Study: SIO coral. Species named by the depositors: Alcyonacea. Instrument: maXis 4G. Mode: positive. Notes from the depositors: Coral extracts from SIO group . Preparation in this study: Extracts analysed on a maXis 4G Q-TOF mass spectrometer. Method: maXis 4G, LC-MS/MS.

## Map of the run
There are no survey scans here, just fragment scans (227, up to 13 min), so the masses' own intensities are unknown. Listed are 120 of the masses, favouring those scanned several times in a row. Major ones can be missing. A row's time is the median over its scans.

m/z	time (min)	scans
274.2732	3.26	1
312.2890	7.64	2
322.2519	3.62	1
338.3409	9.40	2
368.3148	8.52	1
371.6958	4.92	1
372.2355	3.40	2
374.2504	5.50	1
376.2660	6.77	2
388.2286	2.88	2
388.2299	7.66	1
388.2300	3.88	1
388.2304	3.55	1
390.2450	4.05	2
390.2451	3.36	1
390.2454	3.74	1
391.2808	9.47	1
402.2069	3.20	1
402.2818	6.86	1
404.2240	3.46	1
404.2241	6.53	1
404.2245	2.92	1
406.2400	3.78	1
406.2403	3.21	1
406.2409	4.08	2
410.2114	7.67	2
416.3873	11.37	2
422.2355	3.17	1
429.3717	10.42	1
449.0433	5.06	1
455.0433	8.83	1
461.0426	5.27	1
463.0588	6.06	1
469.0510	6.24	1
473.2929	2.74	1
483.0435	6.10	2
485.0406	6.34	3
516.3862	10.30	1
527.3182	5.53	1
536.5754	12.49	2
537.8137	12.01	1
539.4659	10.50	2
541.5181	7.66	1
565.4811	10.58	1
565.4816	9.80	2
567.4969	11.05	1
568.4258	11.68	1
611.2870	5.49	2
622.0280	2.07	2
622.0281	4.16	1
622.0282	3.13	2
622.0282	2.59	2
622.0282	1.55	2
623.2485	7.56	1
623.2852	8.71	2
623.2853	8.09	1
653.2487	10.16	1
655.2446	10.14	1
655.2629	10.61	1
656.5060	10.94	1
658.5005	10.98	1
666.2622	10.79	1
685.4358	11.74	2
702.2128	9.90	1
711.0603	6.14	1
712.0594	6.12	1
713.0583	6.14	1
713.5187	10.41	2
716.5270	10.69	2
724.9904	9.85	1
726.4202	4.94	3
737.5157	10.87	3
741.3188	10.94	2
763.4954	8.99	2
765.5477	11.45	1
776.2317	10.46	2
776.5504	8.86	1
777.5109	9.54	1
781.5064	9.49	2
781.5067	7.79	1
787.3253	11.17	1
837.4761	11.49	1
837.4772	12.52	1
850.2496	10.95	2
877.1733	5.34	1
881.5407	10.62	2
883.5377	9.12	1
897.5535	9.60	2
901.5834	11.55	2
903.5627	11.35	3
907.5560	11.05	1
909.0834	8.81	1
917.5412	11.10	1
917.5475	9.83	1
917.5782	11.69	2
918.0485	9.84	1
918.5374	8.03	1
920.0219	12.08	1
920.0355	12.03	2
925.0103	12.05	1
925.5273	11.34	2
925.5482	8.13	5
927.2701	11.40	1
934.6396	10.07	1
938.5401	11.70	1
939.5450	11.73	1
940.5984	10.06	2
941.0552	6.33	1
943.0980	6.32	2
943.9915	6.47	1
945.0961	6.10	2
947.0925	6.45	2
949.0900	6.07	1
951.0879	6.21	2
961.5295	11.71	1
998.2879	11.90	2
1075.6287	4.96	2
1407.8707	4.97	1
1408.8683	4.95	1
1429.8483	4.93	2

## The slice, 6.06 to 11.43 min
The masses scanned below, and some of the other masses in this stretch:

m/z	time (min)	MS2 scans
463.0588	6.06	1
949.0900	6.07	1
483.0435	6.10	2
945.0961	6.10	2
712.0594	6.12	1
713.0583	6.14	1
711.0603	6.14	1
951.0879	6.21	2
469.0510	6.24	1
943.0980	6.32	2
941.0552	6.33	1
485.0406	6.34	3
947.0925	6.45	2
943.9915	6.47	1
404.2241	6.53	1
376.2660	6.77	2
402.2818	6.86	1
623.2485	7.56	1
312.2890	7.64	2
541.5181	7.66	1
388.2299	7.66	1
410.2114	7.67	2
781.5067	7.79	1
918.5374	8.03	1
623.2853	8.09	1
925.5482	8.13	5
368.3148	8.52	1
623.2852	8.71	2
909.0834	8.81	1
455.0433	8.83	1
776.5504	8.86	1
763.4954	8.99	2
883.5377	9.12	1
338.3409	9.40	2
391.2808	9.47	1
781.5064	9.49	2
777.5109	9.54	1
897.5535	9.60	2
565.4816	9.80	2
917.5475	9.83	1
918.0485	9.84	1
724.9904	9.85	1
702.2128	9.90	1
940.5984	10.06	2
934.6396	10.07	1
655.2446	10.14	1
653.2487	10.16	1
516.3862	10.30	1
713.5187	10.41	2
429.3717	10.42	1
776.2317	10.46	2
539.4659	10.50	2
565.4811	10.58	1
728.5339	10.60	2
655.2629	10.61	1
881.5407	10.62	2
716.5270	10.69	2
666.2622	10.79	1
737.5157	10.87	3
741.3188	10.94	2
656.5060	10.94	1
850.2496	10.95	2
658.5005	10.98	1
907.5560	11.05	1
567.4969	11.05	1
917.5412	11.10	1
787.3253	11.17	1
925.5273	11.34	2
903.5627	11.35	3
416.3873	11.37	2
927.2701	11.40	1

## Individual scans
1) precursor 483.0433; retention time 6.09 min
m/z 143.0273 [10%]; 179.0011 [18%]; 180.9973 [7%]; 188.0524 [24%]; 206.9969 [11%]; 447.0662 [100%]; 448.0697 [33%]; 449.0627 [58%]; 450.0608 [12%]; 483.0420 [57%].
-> [M+Na]+ of C20H23Cl3N2O2S; best candidate, uncertain: Barbamide, COC(=CC(=O)N(C)C(Cc1ccccc1)c1nccs1)CC(C)C(Cl)(Cl)Cl. Confidence 0.62. Likely class: Benzene and substituted derivatives.
Fragment ions:
143.0273: C5H7N2OS+
188.0524: C11H10NS+
447.0662: C20H22Cl2N2NaO2S+ loss of HCl
450.0608: C20H22Cl3N2NaO2+•
483.0420: C20H23Cl3N2NaO2S+ precursor
Possible structures for C20H23Cl3N2O2S [M+Na]+ (probability):
Barbamide, COC(=CC(=O)N(C)C(Cc1ccccc1)c1nccs1)CC(C)C(Cl)(Cl)Cl (62%)
not listed (38%)

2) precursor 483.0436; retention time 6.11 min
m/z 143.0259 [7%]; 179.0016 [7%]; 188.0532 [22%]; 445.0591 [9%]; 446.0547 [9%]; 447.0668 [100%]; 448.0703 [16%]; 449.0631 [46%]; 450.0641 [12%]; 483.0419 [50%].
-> [M+Na]+ of C20H23Cl3N2O2S; best candidate, uncertain: Barbamide, COC(=CC(=O)N(C)C(Cc1ccccc1)c1nccs1)CC(C)C(Cl)(Cl)Cl. Confidence 0.61. Likely class: Benzene and substituted derivatives.
Fragment ions:
188.0532: C11H10NS+
447.0668: C20H22Cl2N2NaO2S+ loss of HCl
483.0419: C20H23Cl3N2NaO2S+ precursor
Possible structures for C20H23Cl3N2O2S [M+Na]+ (probability):
Barbamide, COC(=CC(=O)N(C)C(Cc1ccccc1)c1nccs1)CC(C)C(Cl)(Cl)Cl (61%)
not listed (39%)

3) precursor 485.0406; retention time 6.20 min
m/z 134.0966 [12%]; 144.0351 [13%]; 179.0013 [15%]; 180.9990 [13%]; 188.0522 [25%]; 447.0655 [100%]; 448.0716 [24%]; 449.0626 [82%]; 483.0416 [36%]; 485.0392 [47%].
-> Precursor loses HCl to 449.0626. By mass alone: 134.0966 C9H12N+.

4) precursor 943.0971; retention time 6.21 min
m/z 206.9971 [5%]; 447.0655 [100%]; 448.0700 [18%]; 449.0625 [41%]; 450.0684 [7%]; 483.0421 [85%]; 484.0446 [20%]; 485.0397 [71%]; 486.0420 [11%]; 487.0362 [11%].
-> Best ion formula, uncertain: C40H46Cl6N4NaO4S2+.

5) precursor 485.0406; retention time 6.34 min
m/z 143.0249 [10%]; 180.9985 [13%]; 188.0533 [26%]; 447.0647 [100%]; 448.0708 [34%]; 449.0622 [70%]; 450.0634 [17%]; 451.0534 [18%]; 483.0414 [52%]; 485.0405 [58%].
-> Precursor loses H2S to 451.0534, HCl to 449.0622.

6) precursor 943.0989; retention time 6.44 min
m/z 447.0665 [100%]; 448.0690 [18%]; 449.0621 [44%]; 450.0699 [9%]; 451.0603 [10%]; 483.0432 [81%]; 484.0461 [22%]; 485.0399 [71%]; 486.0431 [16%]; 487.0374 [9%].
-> Best ion formula, uncertain: C40H46Cl6N4NaO4S2+.

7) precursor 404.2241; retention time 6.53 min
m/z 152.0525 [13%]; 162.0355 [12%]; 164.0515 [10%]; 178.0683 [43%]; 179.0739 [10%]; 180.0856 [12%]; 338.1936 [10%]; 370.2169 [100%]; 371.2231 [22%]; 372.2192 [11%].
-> No annotation.

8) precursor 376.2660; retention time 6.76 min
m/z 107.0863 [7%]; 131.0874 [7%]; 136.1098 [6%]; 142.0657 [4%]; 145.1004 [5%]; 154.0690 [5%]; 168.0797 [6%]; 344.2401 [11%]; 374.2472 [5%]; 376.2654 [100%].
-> Precursor loses CH4O to 344.2401. By mass alone: 145.1004 C11H13+.

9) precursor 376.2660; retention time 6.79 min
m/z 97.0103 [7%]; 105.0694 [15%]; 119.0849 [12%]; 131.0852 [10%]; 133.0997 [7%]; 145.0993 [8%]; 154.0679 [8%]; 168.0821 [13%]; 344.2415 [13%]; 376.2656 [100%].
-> By mass alone: 131.0852 C10H11+, 119.0849 C9H11+, 105.0694 C8H9+.

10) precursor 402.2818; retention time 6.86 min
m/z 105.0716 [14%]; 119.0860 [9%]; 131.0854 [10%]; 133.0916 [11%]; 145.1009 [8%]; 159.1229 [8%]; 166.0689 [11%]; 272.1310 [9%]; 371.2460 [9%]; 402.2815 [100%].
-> Best ion formula, uncertain: C25H40NOS+.

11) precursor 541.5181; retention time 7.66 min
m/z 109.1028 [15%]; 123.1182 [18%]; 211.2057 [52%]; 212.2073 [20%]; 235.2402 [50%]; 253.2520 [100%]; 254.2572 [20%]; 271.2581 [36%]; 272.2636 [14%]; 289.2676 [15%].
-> Ion formula C34H69O4+; adduct and structure open. Confidence 0.97.
Fragment ions:
211.2057: C14H27O+
235.2402: C17H31+
253.2520: C17H33O+

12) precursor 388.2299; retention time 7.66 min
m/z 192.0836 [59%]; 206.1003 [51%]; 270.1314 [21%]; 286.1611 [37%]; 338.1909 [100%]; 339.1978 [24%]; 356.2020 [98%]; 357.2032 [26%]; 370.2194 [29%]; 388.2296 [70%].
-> Precursor loses H2O to 370.2194, CH4O to 356.2020. Candidate ion formulas, none certain: C23H34NO2S+ 0.32.

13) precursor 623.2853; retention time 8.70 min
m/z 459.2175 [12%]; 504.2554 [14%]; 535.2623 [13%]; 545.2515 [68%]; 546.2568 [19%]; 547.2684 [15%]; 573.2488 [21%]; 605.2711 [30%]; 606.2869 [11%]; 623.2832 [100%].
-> Likely formula C36H38N4O6 ([M+H]+, ion C36H39N4O6+). Confidence 0.91. Likely class: Tetrapyrroles and derivatives. A better scan would help confirm this.
Fragment ions:
545.2515: C34H33N4O3+ loss of C2H6O3
547.2684: C34H35N4O3+ loss of C2H4O3
573.2488: C35H33N4O4+
605.2711: C36H37N4O5+ loss of H2O
623.2832: C36H39N4O6+ precursor

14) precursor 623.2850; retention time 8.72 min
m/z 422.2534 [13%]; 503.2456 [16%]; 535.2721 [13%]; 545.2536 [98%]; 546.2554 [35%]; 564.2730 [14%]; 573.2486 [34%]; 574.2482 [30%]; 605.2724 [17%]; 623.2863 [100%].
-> Best ion formula, uncertain: C36H39N4O6+. Confidence 0.54.
Fragment ions:
503.2456: C34H33NO3+•
535.2721: C35H37NO4+•
545.2536: C34H33N4O3+ loss of C2H6O3
573.2486: C35H33N4O4+
605.2724: C36H37N4O5+ loss of H2O
623.2863: C36H39N4O6+ precursor
Possible structures for C36H38N4O6 [M+H]+ (probability):
C=CC1=C(C)c2cc3nc(c(CC(=O)OC)c4[nH]c(cc5[nH]c(cc1n2)c(C)c5CC)c(C)c4C(=O)O)C(C=CC(=O)OC)C3C (13%)
C=Cc1c(C)c2cc3nc(c(CC(=O)OC)c4nc(cc5[nH]c(cc1[nH]2)c(C)c5CC)C(C)=C4C(=O)O)C(=CCC(=O)OC)C3C (6%)
CCC1=C(C)C(=O)NC1=Cc1[nH]c(C#CC#Cc2[nH]c(C=C3NC(=O)C(C)=C3CC)c(C)c2CCC(=O)O)c(CCC(=O)O)c1C (5%)
not listed (76%)

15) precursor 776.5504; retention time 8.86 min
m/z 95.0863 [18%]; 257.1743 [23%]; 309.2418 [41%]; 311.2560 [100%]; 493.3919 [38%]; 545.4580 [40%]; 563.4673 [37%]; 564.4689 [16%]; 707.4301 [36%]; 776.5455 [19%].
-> Unknown.

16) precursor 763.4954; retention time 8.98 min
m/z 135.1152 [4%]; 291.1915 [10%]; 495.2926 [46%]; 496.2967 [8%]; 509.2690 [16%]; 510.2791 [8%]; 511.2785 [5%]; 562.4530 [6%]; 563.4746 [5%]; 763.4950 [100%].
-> No confident match or formula.

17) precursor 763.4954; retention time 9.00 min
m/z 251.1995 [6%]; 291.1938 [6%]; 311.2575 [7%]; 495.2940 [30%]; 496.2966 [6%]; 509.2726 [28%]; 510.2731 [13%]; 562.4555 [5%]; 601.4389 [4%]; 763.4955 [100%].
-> Best ion formula, uncertain: C41H72NaO11+. Confidence 0.69.
Fragment ions:
251.1995: C16H27O2+
291.1938: C18H27O3+
311.2575: C19H35O3+
495.2940: C27H43O8+
601.4389: C35H62NaO6+
763.4955: C41H72NaO11+ precursor

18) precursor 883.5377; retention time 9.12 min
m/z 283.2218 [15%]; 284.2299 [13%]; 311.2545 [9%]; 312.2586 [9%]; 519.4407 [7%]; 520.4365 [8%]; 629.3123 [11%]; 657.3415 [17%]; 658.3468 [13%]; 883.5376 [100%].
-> Unknown.

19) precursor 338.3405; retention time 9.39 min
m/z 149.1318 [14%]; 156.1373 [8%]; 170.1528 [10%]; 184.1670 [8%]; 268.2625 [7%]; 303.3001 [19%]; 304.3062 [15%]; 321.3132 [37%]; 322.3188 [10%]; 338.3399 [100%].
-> Probably FA 22:1 amide, C22H43NO, as [M+H]+.

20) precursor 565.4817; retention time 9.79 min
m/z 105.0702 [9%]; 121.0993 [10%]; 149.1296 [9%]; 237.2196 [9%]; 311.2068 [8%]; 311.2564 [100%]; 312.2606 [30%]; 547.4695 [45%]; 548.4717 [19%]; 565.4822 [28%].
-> Best ion formula, uncertain: C35H65O5+.
Fragment ions:
105.0702: C8H9+
237.2196: C16H29O+
311.2564: C19H35O3+
547.4695: C35H63O4+ loss of H2O
565.4822: C35H65O5+ precursor

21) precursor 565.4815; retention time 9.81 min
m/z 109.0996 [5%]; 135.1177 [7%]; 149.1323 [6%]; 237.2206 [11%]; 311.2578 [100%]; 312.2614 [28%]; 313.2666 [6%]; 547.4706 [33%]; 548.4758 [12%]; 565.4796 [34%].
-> Likely formula C35H64O5 ([M+H]+, ion C35H65O5+). Confidence 0.98. Likely class: Glycerolipids.
Fragment ions:
149.1323: C11H17+
237.2206: C16H29O+
311.2578: C19H35O3+
547.4706: C35H63O4+ loss of H2O
565.4796: C35H65O5+ precursor

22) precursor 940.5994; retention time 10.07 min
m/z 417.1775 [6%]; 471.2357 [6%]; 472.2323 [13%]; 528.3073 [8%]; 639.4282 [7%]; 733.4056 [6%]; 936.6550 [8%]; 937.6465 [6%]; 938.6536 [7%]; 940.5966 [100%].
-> Best ion formula, uncertain: C56H84NaO10+. The selected precursor is its M+1 isotope peak.

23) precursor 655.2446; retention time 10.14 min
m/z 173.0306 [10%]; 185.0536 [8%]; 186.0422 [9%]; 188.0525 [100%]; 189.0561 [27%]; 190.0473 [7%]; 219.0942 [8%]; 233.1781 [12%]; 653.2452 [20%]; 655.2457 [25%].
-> C35H38F3N2O5S+ fits the precursor's mass; [M+H]+ of C35H37F3N2O5S. Structure not assigned.
Fragment ions:
173.0306: C7H4F3N2+
186.0422: C4H12NO5S+
190.0473: C8H7F3NO+
655.2457: C35H38F3N2O5S+ precursor

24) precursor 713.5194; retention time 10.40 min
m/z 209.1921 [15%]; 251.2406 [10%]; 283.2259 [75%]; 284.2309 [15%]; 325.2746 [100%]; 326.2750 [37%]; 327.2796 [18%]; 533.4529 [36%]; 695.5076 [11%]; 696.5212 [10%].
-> Ion formula C40H73O10+; adduct and structure open. A better scan would help confirm this.

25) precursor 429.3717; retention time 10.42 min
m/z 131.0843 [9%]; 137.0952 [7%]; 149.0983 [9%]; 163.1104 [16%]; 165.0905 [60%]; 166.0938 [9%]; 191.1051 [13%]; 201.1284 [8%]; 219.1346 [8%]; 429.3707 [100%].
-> Ion formula C29H49O2+; adduct and structure open. Confidence 0.98.
Fragment ions:
131.0843: C10H11+
137.0952: C9H13O+
163.1104: C11H15O+
165.0905: C10H13O2+
191.1051: C12H15O2+
429.3707: C29H49O2+ precursor

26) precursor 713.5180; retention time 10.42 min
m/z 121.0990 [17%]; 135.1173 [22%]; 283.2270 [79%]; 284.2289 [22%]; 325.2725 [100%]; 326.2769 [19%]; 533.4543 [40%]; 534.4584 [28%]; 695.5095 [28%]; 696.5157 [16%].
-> Ion formula C40H73O10+; adduct and structure open. Confidence 0.92.
Fragment ions:
135.1173: C10H15+
283.2270: C17H31O3+
325.2725: C20H37O3+
533.4543: C34H61O4+
695.5095: C40H71O9+ loss of H2O
696.5157: C40H72O9+•

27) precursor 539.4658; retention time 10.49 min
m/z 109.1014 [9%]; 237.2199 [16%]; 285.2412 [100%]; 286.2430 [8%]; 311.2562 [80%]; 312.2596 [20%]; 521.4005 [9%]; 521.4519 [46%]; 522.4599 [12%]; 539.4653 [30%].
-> Likely formula C33H62O5 ([M+H]+, ion C33H63O5+). Confidence 0.98. Likely class: Glycerolipids.
Fragment ions:
109.1014: C8H13+
237.2199: C16H29O+
285.2412: C17H33O3+
311.2562: C19H35O3+
521.4519: C33H61O4+ loss of H2O
539.4653: C33H63O5+ precursor

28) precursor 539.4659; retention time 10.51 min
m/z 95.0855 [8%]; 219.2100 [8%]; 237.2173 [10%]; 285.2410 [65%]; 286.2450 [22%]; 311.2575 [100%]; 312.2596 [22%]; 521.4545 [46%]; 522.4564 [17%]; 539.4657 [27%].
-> Likely formula C33H62O5 ([M+H]+, ion C33H63O5+). Confidence 0.98. Likely class: Glycerolipids.
Fragment ions:
95.0855: C7H11+
219.2100: C16H27+
285.2410: C17H33O3+
311.2575: C19H35O3+
521.4545: C33H61O4+ loss of H2O
539.4657: C33H63O5+ precursor

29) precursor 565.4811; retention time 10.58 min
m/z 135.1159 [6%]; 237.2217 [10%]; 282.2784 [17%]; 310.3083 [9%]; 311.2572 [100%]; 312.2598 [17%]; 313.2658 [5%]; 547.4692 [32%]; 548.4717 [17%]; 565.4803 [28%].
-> Likely formula C35H64O5 ([M+H]+, ion C35H65O5+). Confidence 0.97. Likely class: Glycerolipids.
Fragment ions:
135.1159: C10H15+
237.2217: C16H29O+
311.2572: C19H35O3+
547.4692: C35H63O4+ loss of H2O
565.4803: C35H65O5+ precursor

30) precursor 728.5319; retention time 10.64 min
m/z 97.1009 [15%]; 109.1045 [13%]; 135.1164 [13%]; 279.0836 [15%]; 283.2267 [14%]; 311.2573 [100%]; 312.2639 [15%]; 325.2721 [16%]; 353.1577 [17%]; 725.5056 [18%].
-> By mass alone: 135.1164 C10H15+, 97.1009 C7H13+.

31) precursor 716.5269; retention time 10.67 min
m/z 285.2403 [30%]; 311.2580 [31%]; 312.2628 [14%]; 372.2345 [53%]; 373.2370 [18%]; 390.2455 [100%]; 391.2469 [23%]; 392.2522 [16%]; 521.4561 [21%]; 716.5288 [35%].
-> Best ion formula, uncertain: C43H74NO5S+. Confidence 0.70.
Fragment ions:
285.2403: C17H33O3+
311.2580: C19H35O3+
372.2345: C23H34NOS+
390.2455: C23H36NO2S+
521.4561: C33H61O4+
716.5288: C43H74NO5S+ precursor

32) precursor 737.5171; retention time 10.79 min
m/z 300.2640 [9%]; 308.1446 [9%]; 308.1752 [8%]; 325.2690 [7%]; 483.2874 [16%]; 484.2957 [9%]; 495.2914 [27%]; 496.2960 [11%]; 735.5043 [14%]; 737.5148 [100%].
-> Unknown.

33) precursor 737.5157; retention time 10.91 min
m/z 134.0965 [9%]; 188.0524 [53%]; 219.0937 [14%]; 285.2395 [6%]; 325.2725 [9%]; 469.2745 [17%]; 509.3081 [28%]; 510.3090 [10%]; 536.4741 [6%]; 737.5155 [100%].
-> By mass alone: 134.0965 C9H12N+.

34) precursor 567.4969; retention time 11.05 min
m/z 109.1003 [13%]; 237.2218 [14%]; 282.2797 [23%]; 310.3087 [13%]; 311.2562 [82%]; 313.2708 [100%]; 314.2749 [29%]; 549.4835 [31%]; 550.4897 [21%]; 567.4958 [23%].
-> Precursor loses H2O to 549.4835. By mass alone: 109.1003 C8H13+.

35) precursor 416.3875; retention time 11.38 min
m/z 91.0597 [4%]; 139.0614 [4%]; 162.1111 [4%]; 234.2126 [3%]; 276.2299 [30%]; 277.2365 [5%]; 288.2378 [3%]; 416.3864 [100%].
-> Best ion formula, uncertain: C28H50NO+. Confidence 0.65.
Fragment ions:
276.2299: C18H30NO+
416.3864: C28H50NO+ precursor

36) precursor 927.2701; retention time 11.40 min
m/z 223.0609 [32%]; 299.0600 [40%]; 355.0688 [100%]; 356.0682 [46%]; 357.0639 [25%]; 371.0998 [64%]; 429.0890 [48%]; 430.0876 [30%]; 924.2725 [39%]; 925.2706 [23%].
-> Likely siloxane background ion. Confidence 0.95.

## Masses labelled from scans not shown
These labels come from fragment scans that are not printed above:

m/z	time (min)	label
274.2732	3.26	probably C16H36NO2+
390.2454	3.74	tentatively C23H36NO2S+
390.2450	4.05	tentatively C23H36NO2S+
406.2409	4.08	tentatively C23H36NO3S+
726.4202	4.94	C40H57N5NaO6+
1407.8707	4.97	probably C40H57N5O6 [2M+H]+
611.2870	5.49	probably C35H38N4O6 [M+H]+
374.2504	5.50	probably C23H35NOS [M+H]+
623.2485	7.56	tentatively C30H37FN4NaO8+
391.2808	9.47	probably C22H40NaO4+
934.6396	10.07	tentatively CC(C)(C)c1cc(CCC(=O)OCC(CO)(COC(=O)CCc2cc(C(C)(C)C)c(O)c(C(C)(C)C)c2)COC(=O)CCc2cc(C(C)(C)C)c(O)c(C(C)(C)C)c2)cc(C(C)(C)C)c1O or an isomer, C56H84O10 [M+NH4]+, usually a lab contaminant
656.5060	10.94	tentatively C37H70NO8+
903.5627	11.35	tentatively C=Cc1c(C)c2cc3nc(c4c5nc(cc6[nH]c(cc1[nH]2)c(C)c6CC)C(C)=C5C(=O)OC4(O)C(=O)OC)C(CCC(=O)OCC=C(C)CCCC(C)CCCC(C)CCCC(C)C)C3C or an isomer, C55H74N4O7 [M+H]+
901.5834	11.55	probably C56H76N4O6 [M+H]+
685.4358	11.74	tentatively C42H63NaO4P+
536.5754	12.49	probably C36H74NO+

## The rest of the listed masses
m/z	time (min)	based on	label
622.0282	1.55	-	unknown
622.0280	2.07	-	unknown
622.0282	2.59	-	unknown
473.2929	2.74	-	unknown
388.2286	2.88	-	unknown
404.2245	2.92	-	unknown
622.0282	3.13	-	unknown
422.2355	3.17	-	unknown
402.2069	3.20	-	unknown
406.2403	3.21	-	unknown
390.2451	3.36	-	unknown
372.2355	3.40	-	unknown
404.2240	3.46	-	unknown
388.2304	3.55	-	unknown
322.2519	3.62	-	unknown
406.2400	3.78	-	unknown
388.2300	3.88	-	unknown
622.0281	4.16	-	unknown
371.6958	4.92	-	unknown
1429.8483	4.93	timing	probably [2M+Na]+ of the molecule that gives 1407.8707 (C40H57N5O6)
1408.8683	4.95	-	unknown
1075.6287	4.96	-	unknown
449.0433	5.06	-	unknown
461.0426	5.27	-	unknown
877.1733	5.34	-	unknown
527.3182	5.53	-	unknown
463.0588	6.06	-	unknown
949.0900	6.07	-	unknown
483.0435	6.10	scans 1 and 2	tentatively Barbamide, C20H23Cl3N2O2S [M+Na]+
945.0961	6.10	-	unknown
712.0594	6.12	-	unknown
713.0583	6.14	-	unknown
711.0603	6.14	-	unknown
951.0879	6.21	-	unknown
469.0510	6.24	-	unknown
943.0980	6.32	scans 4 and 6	tentatively C40H46Cl6N4NaO4S2+
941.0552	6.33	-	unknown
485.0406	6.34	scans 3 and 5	unknown
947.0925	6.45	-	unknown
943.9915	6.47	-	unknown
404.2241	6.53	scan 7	unknown
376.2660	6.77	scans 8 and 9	unknown
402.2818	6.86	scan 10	tentatively C25H40NOS+
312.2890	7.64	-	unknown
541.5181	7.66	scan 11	C34H69O4+
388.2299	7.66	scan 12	unknown
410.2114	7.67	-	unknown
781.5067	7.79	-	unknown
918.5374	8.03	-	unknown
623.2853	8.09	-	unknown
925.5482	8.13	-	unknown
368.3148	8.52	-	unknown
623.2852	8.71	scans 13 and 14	probably C36H38N4O6 [M+H]+
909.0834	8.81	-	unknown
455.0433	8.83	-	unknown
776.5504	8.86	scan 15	unknown
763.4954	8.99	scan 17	tentatively C41H72NaO11+
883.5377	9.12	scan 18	unknown
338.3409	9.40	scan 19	likely FA 22:1 amide, C22H43NO [M+H]+, usually a lab contaminant
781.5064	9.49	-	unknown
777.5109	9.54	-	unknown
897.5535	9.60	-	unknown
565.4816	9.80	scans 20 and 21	probably C35H64O5 [M+H]+
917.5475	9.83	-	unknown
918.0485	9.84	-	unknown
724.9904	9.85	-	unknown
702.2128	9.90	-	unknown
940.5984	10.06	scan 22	perhaps an isotope peak of C56H84NaO10+
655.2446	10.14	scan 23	probably C35H37F3N2O5S [M+H]+
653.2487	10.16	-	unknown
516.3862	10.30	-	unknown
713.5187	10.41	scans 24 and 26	probably C40H73O10+
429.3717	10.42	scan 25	C29H49O2+
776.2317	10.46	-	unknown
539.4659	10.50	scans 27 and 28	probably C33H62O5 [M+H]+
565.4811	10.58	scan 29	probably C35H64O5 [M+H]+
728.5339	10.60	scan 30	unknown
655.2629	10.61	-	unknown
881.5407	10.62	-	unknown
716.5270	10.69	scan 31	tentatively C43H74NO5S+
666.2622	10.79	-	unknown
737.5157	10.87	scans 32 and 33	unknown
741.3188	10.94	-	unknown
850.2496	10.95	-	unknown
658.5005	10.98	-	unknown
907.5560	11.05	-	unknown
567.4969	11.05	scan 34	unknown
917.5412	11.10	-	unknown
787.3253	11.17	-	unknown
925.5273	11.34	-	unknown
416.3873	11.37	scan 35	tentatively C28H50NO+
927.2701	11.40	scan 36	probably a siloxane background ion
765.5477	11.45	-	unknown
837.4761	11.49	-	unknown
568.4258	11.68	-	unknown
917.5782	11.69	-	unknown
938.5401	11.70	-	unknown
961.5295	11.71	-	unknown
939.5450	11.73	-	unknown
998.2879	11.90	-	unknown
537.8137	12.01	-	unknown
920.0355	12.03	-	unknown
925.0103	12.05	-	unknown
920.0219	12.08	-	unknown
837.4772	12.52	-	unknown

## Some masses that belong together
- At 4.97 min, 2 masses probably come from one molecule, C40H57N5O6: 1407.8707 [2M+H]+ and 1429.8483 [2M+Na]+.